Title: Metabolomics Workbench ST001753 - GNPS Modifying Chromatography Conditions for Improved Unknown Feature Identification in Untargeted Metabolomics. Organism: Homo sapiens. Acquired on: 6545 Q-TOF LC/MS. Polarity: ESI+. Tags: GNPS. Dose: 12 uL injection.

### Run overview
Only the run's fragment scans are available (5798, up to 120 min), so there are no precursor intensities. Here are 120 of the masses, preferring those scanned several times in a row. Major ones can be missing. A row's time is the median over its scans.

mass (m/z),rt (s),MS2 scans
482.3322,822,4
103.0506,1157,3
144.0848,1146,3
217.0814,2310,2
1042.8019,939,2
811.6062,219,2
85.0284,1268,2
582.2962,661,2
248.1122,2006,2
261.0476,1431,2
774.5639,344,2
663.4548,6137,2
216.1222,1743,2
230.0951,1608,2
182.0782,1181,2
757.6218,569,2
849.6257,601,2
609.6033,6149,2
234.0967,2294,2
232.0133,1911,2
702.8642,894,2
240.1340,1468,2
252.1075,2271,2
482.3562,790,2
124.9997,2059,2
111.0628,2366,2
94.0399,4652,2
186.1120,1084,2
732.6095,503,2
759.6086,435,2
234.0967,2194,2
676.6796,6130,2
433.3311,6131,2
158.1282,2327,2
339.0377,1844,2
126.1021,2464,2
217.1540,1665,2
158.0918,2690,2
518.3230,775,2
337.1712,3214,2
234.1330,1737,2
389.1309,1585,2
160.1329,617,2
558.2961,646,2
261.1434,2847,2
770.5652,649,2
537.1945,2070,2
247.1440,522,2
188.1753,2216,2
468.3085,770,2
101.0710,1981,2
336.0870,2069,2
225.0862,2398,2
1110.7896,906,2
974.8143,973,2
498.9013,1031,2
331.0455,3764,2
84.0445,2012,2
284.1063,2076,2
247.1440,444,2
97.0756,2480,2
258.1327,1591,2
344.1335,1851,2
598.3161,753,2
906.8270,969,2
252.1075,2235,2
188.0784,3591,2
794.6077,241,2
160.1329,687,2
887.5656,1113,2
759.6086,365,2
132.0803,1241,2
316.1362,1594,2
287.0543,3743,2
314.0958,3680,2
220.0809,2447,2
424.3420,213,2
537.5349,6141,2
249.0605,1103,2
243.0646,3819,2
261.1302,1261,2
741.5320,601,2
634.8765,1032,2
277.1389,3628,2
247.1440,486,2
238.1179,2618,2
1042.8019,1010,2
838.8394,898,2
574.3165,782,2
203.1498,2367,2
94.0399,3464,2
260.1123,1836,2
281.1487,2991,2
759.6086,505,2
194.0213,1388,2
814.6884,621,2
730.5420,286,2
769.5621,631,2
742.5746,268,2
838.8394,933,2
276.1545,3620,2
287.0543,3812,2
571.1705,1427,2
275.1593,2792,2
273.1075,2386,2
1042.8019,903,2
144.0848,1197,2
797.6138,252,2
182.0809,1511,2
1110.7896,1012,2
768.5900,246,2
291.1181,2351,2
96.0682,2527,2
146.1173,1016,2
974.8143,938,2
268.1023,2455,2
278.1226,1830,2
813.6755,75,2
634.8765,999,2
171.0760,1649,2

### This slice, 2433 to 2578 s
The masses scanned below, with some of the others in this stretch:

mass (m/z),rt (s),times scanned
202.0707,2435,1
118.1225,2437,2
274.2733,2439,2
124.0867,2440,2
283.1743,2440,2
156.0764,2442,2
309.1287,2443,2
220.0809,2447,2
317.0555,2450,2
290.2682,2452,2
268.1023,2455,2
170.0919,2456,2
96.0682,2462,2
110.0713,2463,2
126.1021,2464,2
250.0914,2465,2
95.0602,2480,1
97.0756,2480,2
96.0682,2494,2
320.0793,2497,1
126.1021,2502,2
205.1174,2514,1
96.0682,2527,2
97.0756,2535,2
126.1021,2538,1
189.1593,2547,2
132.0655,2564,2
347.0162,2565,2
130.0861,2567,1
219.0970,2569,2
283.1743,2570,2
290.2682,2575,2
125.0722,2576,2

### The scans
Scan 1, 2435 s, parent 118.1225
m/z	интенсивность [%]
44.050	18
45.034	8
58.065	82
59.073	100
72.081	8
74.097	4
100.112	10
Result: Likely N,N-Diethylethanolamine, CCN(CC)CCO (C6H15NO, [M+H]+). Likely class: Organonitrogen compounds.
Peak formulas, by exact mass: m/z 100.112 C6H14N+ (H2O lost) | m/z 72.081 C4H10N+ (C2H6O lost) | m/z 58.065 C3H8N+ (C3H8O lost) | m/z 45.034 C2H5O+ (C4H11N lost) | m/z 44.050 C2H6N+ (C4H10O lost)
Ranked candidates for C6H15NO [M+H]+: N,N-Diethylethanolamine, CCN(CC)CCO, p=80% | something else, p=20%

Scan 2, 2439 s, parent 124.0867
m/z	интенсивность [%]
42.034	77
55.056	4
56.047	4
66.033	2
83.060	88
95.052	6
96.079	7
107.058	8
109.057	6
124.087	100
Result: The ion is C6H10N3+.
Peak formulas, by exact mass: m/z 124.087 C6H10N3+ (precursor) | m/z 83.060 C4H7N2+ (C2H3N lost) | m/z 42.034 C2H4N+ (C4H6N2 lost)

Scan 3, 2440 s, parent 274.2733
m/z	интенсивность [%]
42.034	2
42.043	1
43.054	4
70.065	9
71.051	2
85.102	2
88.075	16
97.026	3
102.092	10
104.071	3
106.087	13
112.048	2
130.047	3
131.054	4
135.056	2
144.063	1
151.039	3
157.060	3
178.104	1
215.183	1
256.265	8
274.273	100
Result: Level 3: C16H35NO2 | [M+H]+ | Lauryldiethanolamine or isomer | C(CO)N(CCO)CCCCCCCCCCCC Chain, branch and double-bond positions are not determined.
Peak formulas, by exact mass: m/z 274.273 C16H36NO2+ (precursor) | m/z 256.265 C16H34NO+ (H2O lost) | m/z 106.087 C4H12NO2+ | m/z 102.092 C5H12NO+ | m/z 88.075 C4H10NO+ | m/z 70.065 C4H8N+

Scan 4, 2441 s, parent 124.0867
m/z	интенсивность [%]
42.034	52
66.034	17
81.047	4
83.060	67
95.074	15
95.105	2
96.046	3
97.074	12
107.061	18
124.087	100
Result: The ion is C6H10N3+.
Peak formulas, by exact mass: m/z 124.087 C6H10N3+ (precursor) | m/z 107.061 C6H7N2+ (NH3 lost) | m/z 83.060 C4H7N2+ (C2H3N lost) | m/z 66.034 C4H4N+ (C2H6N2 lost) | m/z 42.034 C2H4N+ (C4H6N2 lost)

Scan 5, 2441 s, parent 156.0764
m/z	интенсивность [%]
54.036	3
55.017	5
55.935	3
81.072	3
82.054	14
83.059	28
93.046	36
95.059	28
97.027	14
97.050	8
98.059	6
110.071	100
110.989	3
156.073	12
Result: Neutral formula C6H9N3O2 ([M+H]+); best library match histidine, SMILES NC(Cc1cnc[nH]1)C(=O)O. Class: Organic acids and derivatives > Carboxylic acids and derivatives.
Peak formulas, by exact mass: m/z 110.071 C5H8N3+ histidine immonium | m/z 93.046 C5H5N2+ (CH5NO2 lost) | m/z 83.059 C4H7N2+ (C2H3NO2 lost)

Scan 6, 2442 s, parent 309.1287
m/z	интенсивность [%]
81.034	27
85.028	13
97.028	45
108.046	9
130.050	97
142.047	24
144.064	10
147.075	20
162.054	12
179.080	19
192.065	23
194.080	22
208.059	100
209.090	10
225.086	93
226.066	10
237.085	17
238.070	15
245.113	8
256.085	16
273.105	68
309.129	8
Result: C11H21N2O8+; most likely C11H20N2O8 as [M+H]+. No structure assigned. Likely class: Carboxylic acids and derivatives.
Peak formulas, by exact mass: m/z 309.129 C11H21N2O8+ (precursor) | m/z 245.113 C10H17N2O5+ (CH2O2 + H2O lost) | m/z 238.070 C11H12NO5+ | m/z 237.085 C11H13N2O4+ | m/z 225.086 C10H13N2O4+ | m/z 208.059 C10H10NO4+ | m/z 192.065 C10H10NO3+ | m/z 179.080 C9H11N2O2+ | m/z 162.054 C9H8NO2+ | m/z 130.050 C5H8NO3+ | m/z 97.028 C5H5O2+ | m/z 85.028 C4H5O2+ | m/z 81.034 C5H5O+
Ranked candidates for C11H20N2O8 [M+H]+: NC(=O)CCC(NCC(=O)C(O)C(O)C(O)CO)C(=O)O, p=45% | NC(=O)CCC(NC(C=O)C(O)C(O)C(O)CO)C(=O)O (in silico), p=3% | something else, p=52%

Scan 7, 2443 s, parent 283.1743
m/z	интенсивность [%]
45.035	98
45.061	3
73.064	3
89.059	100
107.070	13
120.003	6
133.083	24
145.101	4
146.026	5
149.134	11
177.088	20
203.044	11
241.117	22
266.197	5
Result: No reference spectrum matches. Formula: undetermined. By mass alone: 107.070 C4H11O3+, 89.059 C4H9O2+.

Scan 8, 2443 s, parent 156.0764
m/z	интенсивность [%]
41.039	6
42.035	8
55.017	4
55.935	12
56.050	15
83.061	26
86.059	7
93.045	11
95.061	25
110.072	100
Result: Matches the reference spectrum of histidine. Formula C6H9N3O2, ion [M+H]+, structure NC(Cc1cnc[nH]1)C(=O)O. Class: Organic acids and derivatives / Carboxylic acids and derivatives.
Peak formulas, by exact mass: m/z 110.072 C5H8N3+ histidine immonium | m/z 95.061 C5H7N2+ (CH3NO2 lost) | m/z 93.045 C5H5N2+ (CH5NO2 lost) | m/z 83.061 C4H7N2+ (C2H3NO2 lost) | m/z 56.050 C3H6N+

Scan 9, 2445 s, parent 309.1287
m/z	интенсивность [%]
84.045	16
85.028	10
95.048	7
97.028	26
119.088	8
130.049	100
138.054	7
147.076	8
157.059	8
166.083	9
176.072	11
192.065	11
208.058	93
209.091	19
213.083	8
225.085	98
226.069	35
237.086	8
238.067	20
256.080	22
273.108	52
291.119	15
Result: C11H21N2O8+; most likely C11H20N2O8 as [M+H]+. No structure assigned. Likely class: Carboxylic acids and derivatives.
Peak formulas, by exact mass: m/z 291.119 C11H19N2O7+ (H2O lost) | m/z 273.108 C11H17N2O6+ (2 H2O lost) | m/z 256.080 C11H14NO6+ (2 H2O + NH3 lost) | m/z 237.086 C11H13N2O4+ | m/z 225.085 C10H13N2O4+ | m/z 209.091 C10H13N2O3+ | m/z 192.065 C10H10NO3+ | m/z 147.076 C5H11N2O3+ | m/z 138.054 C7H8NO2+ | m/z 130.049 C5H8NO3+ | m/z 97.028 C5H5O2+ | m/z 85.028 C4H5O2+ | m/z 84.045 C4H6NO+
Ranked candidates for C11H20N2O8 [M+H]+: NC(=O)CCC(NCC(=O)C(O)C(O)C(O)CO)C(=O)O, p=45% | NC(=O)CCC(NC(C=O)C(O)C(O)C(O)CO)C(=O)O (in silico), p=3% | something else, p=52%

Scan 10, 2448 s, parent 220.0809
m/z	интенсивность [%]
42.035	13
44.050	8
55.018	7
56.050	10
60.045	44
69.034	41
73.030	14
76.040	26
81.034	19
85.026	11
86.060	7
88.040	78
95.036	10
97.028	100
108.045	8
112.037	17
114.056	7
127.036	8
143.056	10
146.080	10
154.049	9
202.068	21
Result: The ion is C8H14NO6+. Likely class: Carboxylic acids and derivatives.
Peak formulas, by exact mass: m/z 146.080 C6H12NO3+ (C2H2O3 lost) | m/z 114.056 C5H8NO2+ | m/z 108.045 C6H6NO+ | m/z 97.028 C5H5O2+ | m/z 95.036 C5H5NO+• | m/z 88.040 C3H6NO2+ | m/z 86.060 C4H8NO+ | m/z 81.034 C5H5O+ | m/z 76.040 C2H6NO2+ | m/z 69.034 C4H5O+ | m/z 60.045 C2H6NO+ | m/z 56.050 C3H6N+ | m/z 55.018 C3H3O+ | m/z 44.050 C2H6N+ | m/z 42.035 C2H4N+

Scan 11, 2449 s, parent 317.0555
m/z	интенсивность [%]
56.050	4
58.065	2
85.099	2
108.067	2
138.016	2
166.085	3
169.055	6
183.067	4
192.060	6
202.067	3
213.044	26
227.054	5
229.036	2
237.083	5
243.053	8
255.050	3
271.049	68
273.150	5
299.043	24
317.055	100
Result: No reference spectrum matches. Formula candidates: C10H13N4O6S+ 0.16. Precursor loses CH2O2 to 271.049. By mass alone: 56.050 C3H6N+.

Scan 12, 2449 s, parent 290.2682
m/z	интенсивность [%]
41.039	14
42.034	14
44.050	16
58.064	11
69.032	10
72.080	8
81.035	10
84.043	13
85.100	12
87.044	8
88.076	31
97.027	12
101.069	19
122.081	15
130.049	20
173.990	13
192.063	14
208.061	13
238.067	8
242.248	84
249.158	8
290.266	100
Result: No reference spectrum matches. Formula candidates: C16H36NO3+ 0.39. By mass alone: 122.081 C4H12NO3+, 88.076 C4H10NO+, 87.044 C4H7O2+, 85.100 C6H13+, 72.080 C4H10N+, 58.064 C3H8N+, 44.050 C2H6N+, 42.034 C2H4N+, 41.039 C3H5+.

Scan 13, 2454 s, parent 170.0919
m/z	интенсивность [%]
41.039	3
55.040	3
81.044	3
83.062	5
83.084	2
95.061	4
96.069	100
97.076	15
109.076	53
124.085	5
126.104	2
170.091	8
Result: Level 2: 3-methylhistidine | C7H11N3O2 | [M+H]+ | Cn1cncc1CC(N)C(=O)O The isomer 1-Methyl-L-histidine (Cn1cnc(CC(N)C(=O)O)c1) fits about as well.
Peak formulas, by exact mass: m/z 170.091 C7H12N3O2+ (precursor) | m/z 109.076 C6H9N2+ (CH3NO2 lost) | m/z 97.076 C5H9N2+ (C2H3NO2 lost) | m/z 95.061 C5H7N2+ (C2H5NO2 lost)

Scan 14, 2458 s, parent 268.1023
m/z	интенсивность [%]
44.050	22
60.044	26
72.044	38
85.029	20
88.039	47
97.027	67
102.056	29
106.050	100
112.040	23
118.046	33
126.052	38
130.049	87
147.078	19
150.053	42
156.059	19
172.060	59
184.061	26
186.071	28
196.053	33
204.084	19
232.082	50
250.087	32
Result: C9H18NO8+; most likely C9H17NO8 as [M+H]+. No structure assigned.
Peak formulas, by exact mass: m/z 232.082 C9H14NO6+ (2 H2O lost) | m/z 184.061 C8H10NO4+ | m/z 172.060 C7H10NO4+ | m/z 130.049 C5H8NO3+ | m/z 112.040 C5H6NO2+ | m/z 106.050 C3H8NO3+ | m/z 88.039 C3H6NO2+ | m/z 72.044 C3H6NO+ | m/z 60.044 C2H6NO+ | m/z 44.050 C2H6N+
Ranked candidates for C9H17NO8 [M+H]+: N-(1-Deoxy-1-fructosyl)serine, O=C(O)C(CO)NCC1(O)OC(CO)C(O)C1O, p=11% | something else, p=89%

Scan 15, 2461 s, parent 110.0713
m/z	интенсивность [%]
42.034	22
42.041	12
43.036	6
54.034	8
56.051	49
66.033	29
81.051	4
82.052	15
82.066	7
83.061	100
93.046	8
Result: The ion is C5H8N3+.
Peak formulas, by exact mass: m/z 93.046 C5H5N2+ (NH3 lost) | m/z 83.061 C4H7N2+ (HCN lost) | m/z 66.033 C4H4N+ (CH4N2 lost) | m/z 56.051 C3H6N+ (C2H2N2 lost) | m/z 54.034 C3H4N+ (C2H4N2 lost) | m/z 42.034 C2H4N+ (C3H4N2 lost)

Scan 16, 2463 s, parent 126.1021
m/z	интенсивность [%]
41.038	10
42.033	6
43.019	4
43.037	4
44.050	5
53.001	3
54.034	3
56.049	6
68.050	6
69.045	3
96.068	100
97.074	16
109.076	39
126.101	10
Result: [M+H]+ of 3-methylhistamine (C6H11N3); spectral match. Cn1cncc1CCN. Compound class: Organoheterocyclic compounds > Azoles.
Peak formulas, by exact mass: m/z 126.101 C6H12N3+ (precursor) | m/z 109.076 C6H9N2+ (NH3 lost) | m/z 68.050 C4H6N+ (C2H6N2 lost) | m/z 56.049 C3H6N+ (C3H6N2 lost) | m/z 42.033 C2H4N+ (C4H8N2 lost)

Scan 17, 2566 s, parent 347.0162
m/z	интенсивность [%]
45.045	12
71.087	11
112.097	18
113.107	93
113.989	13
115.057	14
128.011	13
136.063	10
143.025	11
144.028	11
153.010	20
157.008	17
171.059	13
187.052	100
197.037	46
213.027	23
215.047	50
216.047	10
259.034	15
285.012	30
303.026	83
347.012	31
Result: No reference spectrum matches. Formula candidates: C9H14N2NaO7P2+ 0.09. Precursor loses CO2 to 303.026. By mass alone: 113.107 C6H13N2+.

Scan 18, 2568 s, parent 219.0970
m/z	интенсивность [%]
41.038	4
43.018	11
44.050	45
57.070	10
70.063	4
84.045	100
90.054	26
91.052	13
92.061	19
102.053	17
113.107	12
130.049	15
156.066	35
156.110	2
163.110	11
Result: C8H14N2O5, [M+H]+: Gamma-Glutamylalanine or an isomer (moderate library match). C(C)(NC(=O)CCC(N)C(=O)O)C(=O)O.
Peak formulas, by exact mass: m/z 156.066 C7H10NO3+ (CH5NO2 lost) | m/z 130.049 C5H8NO3+ (C3H7NO2 lost) | m/z 90.054 C3H8NO2+ | m/z 84.045 C4H6NO+ | m/z 44.050 C2H6N+ | m/z 41.038 C3H5+

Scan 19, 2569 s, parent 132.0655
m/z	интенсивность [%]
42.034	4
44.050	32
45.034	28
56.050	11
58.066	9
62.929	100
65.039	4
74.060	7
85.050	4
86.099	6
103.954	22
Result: C5H10NO3+; most likely C5H9NO3 as [M+H]+. No structure assigned. Some main peaks are unassigned, so the spectrum may be mixed.

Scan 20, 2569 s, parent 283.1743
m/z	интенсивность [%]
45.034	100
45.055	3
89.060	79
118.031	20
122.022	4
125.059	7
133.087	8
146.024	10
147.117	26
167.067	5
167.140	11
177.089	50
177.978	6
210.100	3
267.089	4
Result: Tentatively Hexaethylene glycol, OCCOCCOCCOCCOCCOCCO (C12H26O7, [M+H]+). This spectrum alone may not be enough to confirm it.
Peak formulas, by exact mass: m/z 147.117 C11H15+ | m/z 125.059 C7H9O2+ | m/z 89.060 C4H9O2+ | m/z 45.034 C2H5O+
Ranked candidates for C12H26O7 [M+H]+: Hexaethylene glycol, OCCOCCOCCOCCOCCOCCO, p=50% | something else, p=50%

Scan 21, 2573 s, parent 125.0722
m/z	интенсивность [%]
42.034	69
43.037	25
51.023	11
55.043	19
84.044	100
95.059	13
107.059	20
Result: The ion is C6H9N2O+.
Peak formulas, by exact mass: m/z 84.044 C4H6NO+ (C2H3N lost) | m/z 51.023 C4H3+ (C2H6N2O lost) | m/z 42.034 C2H4N+ (C4H5NO lost)

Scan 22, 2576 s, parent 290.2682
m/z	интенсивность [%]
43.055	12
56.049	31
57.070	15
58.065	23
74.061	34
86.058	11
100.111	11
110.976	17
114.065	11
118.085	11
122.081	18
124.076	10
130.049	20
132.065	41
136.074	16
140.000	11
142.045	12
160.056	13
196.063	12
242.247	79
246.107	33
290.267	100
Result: Ion formula probably C16H36NO3+.

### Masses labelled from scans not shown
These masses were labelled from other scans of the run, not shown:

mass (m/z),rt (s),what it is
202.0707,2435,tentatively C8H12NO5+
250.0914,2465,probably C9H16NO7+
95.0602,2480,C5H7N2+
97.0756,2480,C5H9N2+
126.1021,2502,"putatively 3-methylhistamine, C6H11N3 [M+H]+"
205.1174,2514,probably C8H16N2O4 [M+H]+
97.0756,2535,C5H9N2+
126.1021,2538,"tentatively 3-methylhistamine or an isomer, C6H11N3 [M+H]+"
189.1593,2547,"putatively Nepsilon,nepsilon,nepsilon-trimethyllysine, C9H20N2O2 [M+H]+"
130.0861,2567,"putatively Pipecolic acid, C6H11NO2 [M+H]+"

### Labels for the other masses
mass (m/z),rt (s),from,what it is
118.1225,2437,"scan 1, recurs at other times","likely N,N-Diethylethanolamine, C6H15NO [M+H]+, usually a lab contaminant (perhaps background, or a peak's tail)"
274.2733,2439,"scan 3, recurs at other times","tentatively Lauryldiethanolamine or an isomer, C16H35NO2 [M+H]+, usually a lab contaminant (perhaps background, or a peak's tail)"
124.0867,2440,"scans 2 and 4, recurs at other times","C6H10N3+ (perhaps background, or a peak's tail)"
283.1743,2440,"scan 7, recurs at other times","not assigned (perhaps background, or a peak's tail)"
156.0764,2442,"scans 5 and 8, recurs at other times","putatively histidine, C6H9N3O2 [M+H]+ (perhaps background, or a peak's tail)"
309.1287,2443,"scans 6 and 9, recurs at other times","probably C11H20N2O8 [M+H]+ (perhaps background, or a peak's tail)"
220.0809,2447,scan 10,C8H14NO6+
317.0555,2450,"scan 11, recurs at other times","not assigned (perhaps background, or a peak's tail)"
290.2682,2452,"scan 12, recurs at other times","not assigned (perhaps background, or a peak's tail)"
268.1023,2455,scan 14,probably C9H17NO8 [M+H]+
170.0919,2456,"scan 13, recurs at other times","putatively 3-methylhistidine or an isomer, C7H11N3O2 [M+H]+ (perhaps background, or a peak's tail)"
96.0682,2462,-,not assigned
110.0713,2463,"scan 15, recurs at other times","C5H8N3+ (perhaps background, or a peak's tail)"
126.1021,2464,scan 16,"putatively 3-methylhistamine, C6H11N3 [M+H]+"
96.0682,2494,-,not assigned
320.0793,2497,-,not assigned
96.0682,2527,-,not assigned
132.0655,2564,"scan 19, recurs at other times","probably C5H9NO3 [M+H]+ (the spectrum may be mixed) (perhaps background, or a peak's tail)"
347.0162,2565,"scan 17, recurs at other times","not assigned (perhaps background, or a peak's tail)"
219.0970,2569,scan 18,"tentatively Gamma-Glutamylalanine or an isomer, C8H14N2O5 [M+H]+"
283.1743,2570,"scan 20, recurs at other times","tentatively Hexaethylene glycol, C12H26O7 [M+H]+, usually a lab contaminant (perhaps background, or a peak's tail)"
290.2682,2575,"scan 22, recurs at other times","tentatively C16H36NO3+ (perhaps background, or a peak's tail)"
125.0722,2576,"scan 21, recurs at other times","C6H9N2O+ (perhaps background, or a peak's tail)"